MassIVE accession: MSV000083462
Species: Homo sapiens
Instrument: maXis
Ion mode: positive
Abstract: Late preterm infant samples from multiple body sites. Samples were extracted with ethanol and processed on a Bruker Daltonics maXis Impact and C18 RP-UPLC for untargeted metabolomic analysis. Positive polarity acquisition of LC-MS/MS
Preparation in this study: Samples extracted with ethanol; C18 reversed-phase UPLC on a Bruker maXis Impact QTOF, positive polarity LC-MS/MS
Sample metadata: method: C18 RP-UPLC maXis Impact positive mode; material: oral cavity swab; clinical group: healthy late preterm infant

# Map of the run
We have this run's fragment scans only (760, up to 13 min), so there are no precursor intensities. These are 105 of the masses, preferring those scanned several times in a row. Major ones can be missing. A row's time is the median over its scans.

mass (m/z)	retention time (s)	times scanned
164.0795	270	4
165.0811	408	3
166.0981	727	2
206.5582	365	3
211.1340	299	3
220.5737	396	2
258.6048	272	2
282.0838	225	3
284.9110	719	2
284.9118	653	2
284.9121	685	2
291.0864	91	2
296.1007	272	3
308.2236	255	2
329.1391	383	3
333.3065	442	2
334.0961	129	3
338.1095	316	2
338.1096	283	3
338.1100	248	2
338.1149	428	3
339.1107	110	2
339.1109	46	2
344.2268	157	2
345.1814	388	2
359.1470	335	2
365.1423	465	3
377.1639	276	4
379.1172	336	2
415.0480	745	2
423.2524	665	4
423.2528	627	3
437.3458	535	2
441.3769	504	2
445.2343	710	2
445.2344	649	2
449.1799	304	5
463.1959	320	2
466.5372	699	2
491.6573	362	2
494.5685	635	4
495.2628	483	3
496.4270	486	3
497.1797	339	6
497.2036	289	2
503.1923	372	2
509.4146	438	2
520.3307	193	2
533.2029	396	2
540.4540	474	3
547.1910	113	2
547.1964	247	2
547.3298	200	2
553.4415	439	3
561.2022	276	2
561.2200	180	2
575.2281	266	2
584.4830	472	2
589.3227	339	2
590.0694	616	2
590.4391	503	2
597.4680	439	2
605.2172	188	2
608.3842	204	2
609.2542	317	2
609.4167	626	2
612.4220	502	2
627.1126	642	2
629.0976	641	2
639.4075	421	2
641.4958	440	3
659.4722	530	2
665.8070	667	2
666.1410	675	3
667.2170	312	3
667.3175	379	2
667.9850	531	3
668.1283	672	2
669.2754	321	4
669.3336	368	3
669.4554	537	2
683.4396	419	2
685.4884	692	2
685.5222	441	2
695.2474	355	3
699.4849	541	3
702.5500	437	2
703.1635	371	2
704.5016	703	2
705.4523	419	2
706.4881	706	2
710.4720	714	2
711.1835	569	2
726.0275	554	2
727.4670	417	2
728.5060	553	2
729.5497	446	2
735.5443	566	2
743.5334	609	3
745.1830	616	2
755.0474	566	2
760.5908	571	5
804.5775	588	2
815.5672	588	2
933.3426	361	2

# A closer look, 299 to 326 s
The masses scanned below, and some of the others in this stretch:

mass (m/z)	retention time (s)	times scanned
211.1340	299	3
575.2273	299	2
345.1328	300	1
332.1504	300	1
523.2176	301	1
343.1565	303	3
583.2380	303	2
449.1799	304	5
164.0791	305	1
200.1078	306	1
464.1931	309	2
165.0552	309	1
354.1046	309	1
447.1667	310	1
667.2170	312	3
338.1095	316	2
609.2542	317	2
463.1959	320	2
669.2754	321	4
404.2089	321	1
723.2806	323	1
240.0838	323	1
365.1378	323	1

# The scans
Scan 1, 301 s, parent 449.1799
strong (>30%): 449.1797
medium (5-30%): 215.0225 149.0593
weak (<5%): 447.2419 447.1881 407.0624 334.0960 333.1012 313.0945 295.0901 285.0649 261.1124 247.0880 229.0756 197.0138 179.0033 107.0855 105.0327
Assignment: Ion formula probably C21H30NaO9+. A better scan would help confirm this.

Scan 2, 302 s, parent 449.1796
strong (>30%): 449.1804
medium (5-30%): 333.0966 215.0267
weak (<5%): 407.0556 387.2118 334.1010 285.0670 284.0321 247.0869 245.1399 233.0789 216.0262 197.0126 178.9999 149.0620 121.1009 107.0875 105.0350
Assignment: Ion formula probably C21H30NaO9+.

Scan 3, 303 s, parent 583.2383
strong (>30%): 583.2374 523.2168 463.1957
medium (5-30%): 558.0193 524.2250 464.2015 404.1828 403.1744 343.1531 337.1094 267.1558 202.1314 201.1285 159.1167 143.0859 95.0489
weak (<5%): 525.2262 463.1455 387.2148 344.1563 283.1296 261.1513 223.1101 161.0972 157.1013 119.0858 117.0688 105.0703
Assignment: Ion formula probably C26H40NaO13+.
Peak assignments:
95.0489 C6H7O+
143.0859 C11H11+
159.1167 C12H15+
201.1285 C14H17O+
267.1558 C13H24NaO4+
283.1296 C16H20NaO3+
337.1094 C11H22NaO10+
343.1531 C18H24NaO5+
403.1744 C20H28NaO7+ loss of C6H12O6
523.2168 C24H36NaO11+ loss of C2H4O2
583.2374 C26H40NaO13+ (precursor)

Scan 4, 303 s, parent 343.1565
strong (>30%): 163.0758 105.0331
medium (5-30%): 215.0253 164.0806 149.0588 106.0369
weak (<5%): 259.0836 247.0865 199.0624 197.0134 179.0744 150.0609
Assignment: Tentatively Di(propylene glycol) dibenzoate, CC(COCC(C)OC(=O)c1ccccc1)OC(=O)c1ccccc1 (C20H22O5, [M+H]+). Class: Benzene and substituted derivatives.
Candidates for C20H22O5 [M+H]+, with the chance of each:
Di(propylene glycol) dibenzoate, CC(COCC(C)OC(=O)c1ccccc1)OC(=O)c1ccccc1: 59%
2-(2-benzoyloxypropoxy)propyl benzoate, CC(COC(=O)c1ccccc1)OCC(C)OC(=O)c1ccccc1: 11%
3-(3-benzoyloxypropoxy)propyl benzoate, O=C(OCCCOCCCOC(=O)c1ccccc1)c1ccccc1: 10%
2-(1-benzoyloxypropan-2-yloxy)propyl benzoate, CC(COC(=O)c1ccccc1)OC(C)COC(=O)c1ccccc1: 9%
other: 11%
Peak assignments:
105.0331 C7H5O+
149.0588 C9H9O2+ loss of C11H14O3
163.0758 C10H11O2+ loss of C10H12O3

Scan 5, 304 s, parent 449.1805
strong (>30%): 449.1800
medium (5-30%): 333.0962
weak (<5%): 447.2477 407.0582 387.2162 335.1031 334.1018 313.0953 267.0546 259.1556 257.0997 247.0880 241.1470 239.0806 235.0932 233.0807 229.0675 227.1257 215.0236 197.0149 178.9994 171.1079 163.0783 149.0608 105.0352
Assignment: Ion formula probably C21H30NaO9+. A better scan would help confirm this.
Peak assignments:
105.0352 C7H5O+
149.0608 C9H9O2+
259.1556 C13H23O5+ loss of C8H7NaO4
333.0962 C15H18NaO7+ loss of C6H12O2
449.1800 C21H30NaO9+ (precursor)

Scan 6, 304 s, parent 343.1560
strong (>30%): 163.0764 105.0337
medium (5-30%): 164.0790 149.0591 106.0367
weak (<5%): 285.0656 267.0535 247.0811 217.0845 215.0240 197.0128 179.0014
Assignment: Tentatively Di(propylene glycol) dibenzoate, CC(COCC(C)OC(=O)c1ccccc1)OC(=O)c1ccccc1 (C20H22O5, [M+H]+). Class: Benzene and substituted derivatives.
Candidates for C20H22O5 [M+H]+, with the chance of each:
Di(propylene glycol) dibenzoate, CC(COCC(C)OC(=O)c1ccccc1)OC(=O)c1ccccc1: 60%
2-(2-benzoyloxypropoxy)propyl benzoate, CC(COC(=O)c1ccccc1)OCC(C)OC(=O)c1ccccc1: 11%
3-(3-benzoyloxypropoxy)propyl benzoate, O=C(OCCCOCCCOC(=O)c1ccccc1)c1ccccc1: 10%
2-(1-benzoyloxypropan-2-yloxy)propyl benzoate, CC(COC(=O)c1ccccc1)OC(C)COC(=O)c1ccccc1: 9%
other: 10%
Peak assignments:
105.0337 C7H5O+
149.0591 C9H9O2+ loss of C11H14O3
163.0764 C10H11O2+ loss of C10H12O3

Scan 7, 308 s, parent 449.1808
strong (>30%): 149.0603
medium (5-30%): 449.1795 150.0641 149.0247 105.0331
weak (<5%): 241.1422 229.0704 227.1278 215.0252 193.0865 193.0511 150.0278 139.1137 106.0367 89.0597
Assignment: Ion formula probably C21H30NaO9+. A better scan would help confirm this.
Peak assignments:
149.0247 C8H5O3+
149.0603 C9H9O2+
449.1795 C21H30NaO9+ (precursor)

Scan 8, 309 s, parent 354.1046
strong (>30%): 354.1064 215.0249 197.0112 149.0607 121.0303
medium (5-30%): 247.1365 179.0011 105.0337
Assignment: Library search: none. Ranked ion formulas (unconfirmed): C16H21ClN3O2S+ 0.15.

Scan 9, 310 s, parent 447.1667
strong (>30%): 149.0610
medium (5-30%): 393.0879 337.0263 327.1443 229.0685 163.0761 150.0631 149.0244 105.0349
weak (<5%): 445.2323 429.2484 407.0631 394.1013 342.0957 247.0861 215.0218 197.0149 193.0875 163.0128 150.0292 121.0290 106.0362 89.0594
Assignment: Ion formula probably C23H27O9+.
Candidates for C23H26O9 [M+H]+, with the chance of each:
O=C(OCCOCCOCCOCCOC(=O)c1ccccc1C(=O)O)c1ccccc1 (in silico): 15%
other: 85%
Peak assignments:
105.0349 C7H5O+
149.0244 C8H5O3+
149.0610 C9H9O2+
163.0761 C10H11O2+
229.0685 C10H13O6+
327.1443 C16H23O7+ loss of C7H4O2

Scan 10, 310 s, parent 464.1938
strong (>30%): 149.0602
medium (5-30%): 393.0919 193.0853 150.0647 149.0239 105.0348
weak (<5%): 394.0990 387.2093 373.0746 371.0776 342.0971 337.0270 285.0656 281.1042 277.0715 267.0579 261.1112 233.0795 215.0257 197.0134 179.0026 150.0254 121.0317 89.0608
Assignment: Ion C23H30NO9+, likely [M+NH4]+ of C23H26O9; structure open. Class: Benzene and substituted derivatives. A better scan would help confirm this.
Candidates for C23H26O9 [M+NH4]+, with the chance of each:
O=C(OCCOCCOC(=O)c1ccccc1C(=O)OCCOCCO)c1ccccc1 (in silico): 7%
O=C(OCCOCCOCCOCCOC(=O)c1ccccc1C(=O)O)c1ccccc1 (in silico): 6%
other: 87%
Peak assignments:
89.0608 C4H9O2+
105.0348 C7H5O+
149.0239 C8H5O3+
149.0602 C9H9O2+
193.0853 C11H13O3+
233.0795 C13H13O4+

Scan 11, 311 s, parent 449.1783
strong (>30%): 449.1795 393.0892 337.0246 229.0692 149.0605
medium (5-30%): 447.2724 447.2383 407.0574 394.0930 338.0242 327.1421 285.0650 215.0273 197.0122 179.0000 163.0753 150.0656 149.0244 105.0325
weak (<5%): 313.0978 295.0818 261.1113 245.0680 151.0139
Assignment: Ion formula probably C21H30NaO9+. A better scan would help confirm this.
Peak assignments:
149.0244 C8H5O3+
149.0605 C9H9O2+
163.0753 C10H11O2+
245.0680 C10H13O7+
449.1795 C21H30NaO9+ (precursor)

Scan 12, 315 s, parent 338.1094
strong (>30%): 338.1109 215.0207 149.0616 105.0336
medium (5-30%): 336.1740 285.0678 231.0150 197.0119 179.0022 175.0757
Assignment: Ion formula probably C18H18NaO5+. What was isolated is the M+1 isotope of that ion.

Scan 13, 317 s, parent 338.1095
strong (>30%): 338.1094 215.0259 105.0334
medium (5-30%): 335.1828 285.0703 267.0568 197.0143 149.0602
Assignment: Ion formula probably C18H18NaO5+. What was isolated is the M+1 isotope of that ion.

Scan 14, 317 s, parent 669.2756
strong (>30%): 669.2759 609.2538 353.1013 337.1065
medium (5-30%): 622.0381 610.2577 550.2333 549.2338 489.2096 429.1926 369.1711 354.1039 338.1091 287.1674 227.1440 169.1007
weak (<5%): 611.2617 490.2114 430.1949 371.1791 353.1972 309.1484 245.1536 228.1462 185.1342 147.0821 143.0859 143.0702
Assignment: Ion formula probably C30H46NaO15+.
Peak assignments:
143.0702 C7H11O3+
143.0859 C11H11+
147.0821 C10H11O+
185.1342 C14H17+
227.1440 C16H19O+
287.1674 C18H23O3+
369.1711 C20H26NaO5+
489.2096 C24H34NaO9+ loss of C6H12O6
609.2538 C28H42NaO13+ loss of C2H4O2
669.2759 C30H46NaO15+ (precursor)

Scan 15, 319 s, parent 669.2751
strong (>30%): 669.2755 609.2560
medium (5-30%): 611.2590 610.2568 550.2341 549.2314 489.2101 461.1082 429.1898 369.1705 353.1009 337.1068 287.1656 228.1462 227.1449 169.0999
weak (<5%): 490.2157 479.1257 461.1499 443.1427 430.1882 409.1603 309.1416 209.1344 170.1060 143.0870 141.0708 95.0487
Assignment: Ion C30H46NaO15+, likely [M+Na]+ of C30H46O15; structure open. A better scan would help confirm this.
Peak assignments:
141.0708 C11H9+
143.0870 C11H11+
209.1344 C16H17+
227.1449 C16H19O+
369.1705 C20H26NaO5+
409.1603 C13H29O14+
429.1898 C22H30NaO7+
489.2101 C24H34NaO9+ loss of C6H12O6
669.2755 C30H46NaO15+ (precursor)

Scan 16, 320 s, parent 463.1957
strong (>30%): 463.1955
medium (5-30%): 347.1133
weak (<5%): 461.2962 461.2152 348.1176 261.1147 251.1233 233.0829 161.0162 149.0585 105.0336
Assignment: Ion formula probably C22H32NaO9+.
Peak assignments:
105.0336 C7H5O+
233.0829 C13H13O4+
251.1233 C12H20NaO4+
261.1147 C15H17O4+
347.1133 C16H20NaO7+ loss of C6H12O2
463.1955 C22H32NaO9+ (precursor)

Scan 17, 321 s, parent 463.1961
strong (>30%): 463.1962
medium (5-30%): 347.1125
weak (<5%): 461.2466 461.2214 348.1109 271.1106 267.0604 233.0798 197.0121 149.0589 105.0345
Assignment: Ion C22H32NaO9+, likely [M+Na]+ of C22H32O9; structure open.
Peak assignments:
105.0345 C7H5O+
347.1125 C16H20NaO7+ loss of C6H12O2
463.1962 C22H32NaO9+ (precursor)

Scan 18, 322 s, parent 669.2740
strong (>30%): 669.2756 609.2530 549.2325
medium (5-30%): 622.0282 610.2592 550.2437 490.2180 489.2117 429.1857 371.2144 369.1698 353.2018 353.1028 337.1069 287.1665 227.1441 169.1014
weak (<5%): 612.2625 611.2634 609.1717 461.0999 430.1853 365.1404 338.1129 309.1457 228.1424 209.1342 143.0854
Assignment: Ion C30H46NaO15+, likely [M+Na]+ of C30H46O15; structure open. A better scan would help confirm this.
Peak assignments:
143.0854 C11H11+
169.1014 C13H13+
209.1342 C16H17+
227.1441 C16H19O+
287.1665 C18H23O3+
369.1698 C20H26NaO5+
429.1857 C22H30NaO7+
489.2117 C24H34NaO9+ loss of C6H12O6
609.2530 C28H42NaO13+ loss of C2H4O2
669.2756 C30H46NaO15+ (precursor)

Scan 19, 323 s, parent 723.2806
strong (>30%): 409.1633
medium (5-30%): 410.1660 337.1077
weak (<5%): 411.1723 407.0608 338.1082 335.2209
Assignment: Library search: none. Ranked ion formulas (unconfirmed): C42H43O11+ 0.13.

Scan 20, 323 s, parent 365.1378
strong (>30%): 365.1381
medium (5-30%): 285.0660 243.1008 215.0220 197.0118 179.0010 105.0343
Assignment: Ion formula probably C20H22NaO5+. A better scan would help confirm this.

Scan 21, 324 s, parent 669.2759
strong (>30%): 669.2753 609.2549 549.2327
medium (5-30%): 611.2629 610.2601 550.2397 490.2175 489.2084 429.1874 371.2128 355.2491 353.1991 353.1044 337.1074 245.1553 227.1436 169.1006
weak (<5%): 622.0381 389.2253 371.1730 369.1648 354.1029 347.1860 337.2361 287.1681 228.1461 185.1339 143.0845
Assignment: Ion C30H46NaO15+, likely [M+Na]+ of C30H46O15; structure open.
Peak assignments:
185.1339 C14H17+
245.1553 C16H21O2+
287.1681 C18H23O3+
353.1991 C19H29O6+
369.1648 C20H26NaO5+
371.1730 C18H27O8+
429.1874 C22H30NaO7+
489.2084 C24H34NaO9+ loss of C6H12O6
669.2753 C30H46NaO15+ (precursor)

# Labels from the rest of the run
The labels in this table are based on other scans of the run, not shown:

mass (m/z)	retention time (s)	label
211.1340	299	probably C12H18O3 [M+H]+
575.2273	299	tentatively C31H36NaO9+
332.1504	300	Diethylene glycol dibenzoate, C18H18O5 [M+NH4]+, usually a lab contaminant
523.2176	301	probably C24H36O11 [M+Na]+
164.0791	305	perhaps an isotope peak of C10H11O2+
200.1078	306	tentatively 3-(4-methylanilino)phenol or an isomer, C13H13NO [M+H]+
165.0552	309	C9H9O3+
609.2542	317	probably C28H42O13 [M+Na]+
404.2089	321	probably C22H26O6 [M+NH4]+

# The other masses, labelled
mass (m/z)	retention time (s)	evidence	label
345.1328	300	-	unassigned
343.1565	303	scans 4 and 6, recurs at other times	tentatively Di(propylene glycol) dibenzoate, C20H22O5 [M+H]+, usually a lab contaminant (perhaps background, or a peak's tail)
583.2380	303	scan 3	tentatively C26H40NaO13+
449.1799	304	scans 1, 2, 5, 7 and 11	tentatively C21H30NaO9+
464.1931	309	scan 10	probably C23H26O9 [M+NH4]+
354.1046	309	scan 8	unassigned
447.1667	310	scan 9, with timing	probably [M+H]+ of the molecule that gives 464.1931 (C23H26O9)
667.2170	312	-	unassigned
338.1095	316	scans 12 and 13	perhaps an isotope peak of C18H18NaO5+
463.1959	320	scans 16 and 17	probably C22H32O9 [M+Na]+
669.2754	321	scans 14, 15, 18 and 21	probably C30H46O15 [M+Na]+
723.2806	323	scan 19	unassigned
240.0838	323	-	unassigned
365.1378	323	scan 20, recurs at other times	tentatively C20H22NaO5+ (perhaps background, or a peak's tail)

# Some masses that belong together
- At 309 s, 2 masses probably come from one molecule, C23H26O9: 464.1931 [M+NH4]+ and 447.1667 [M+H]+.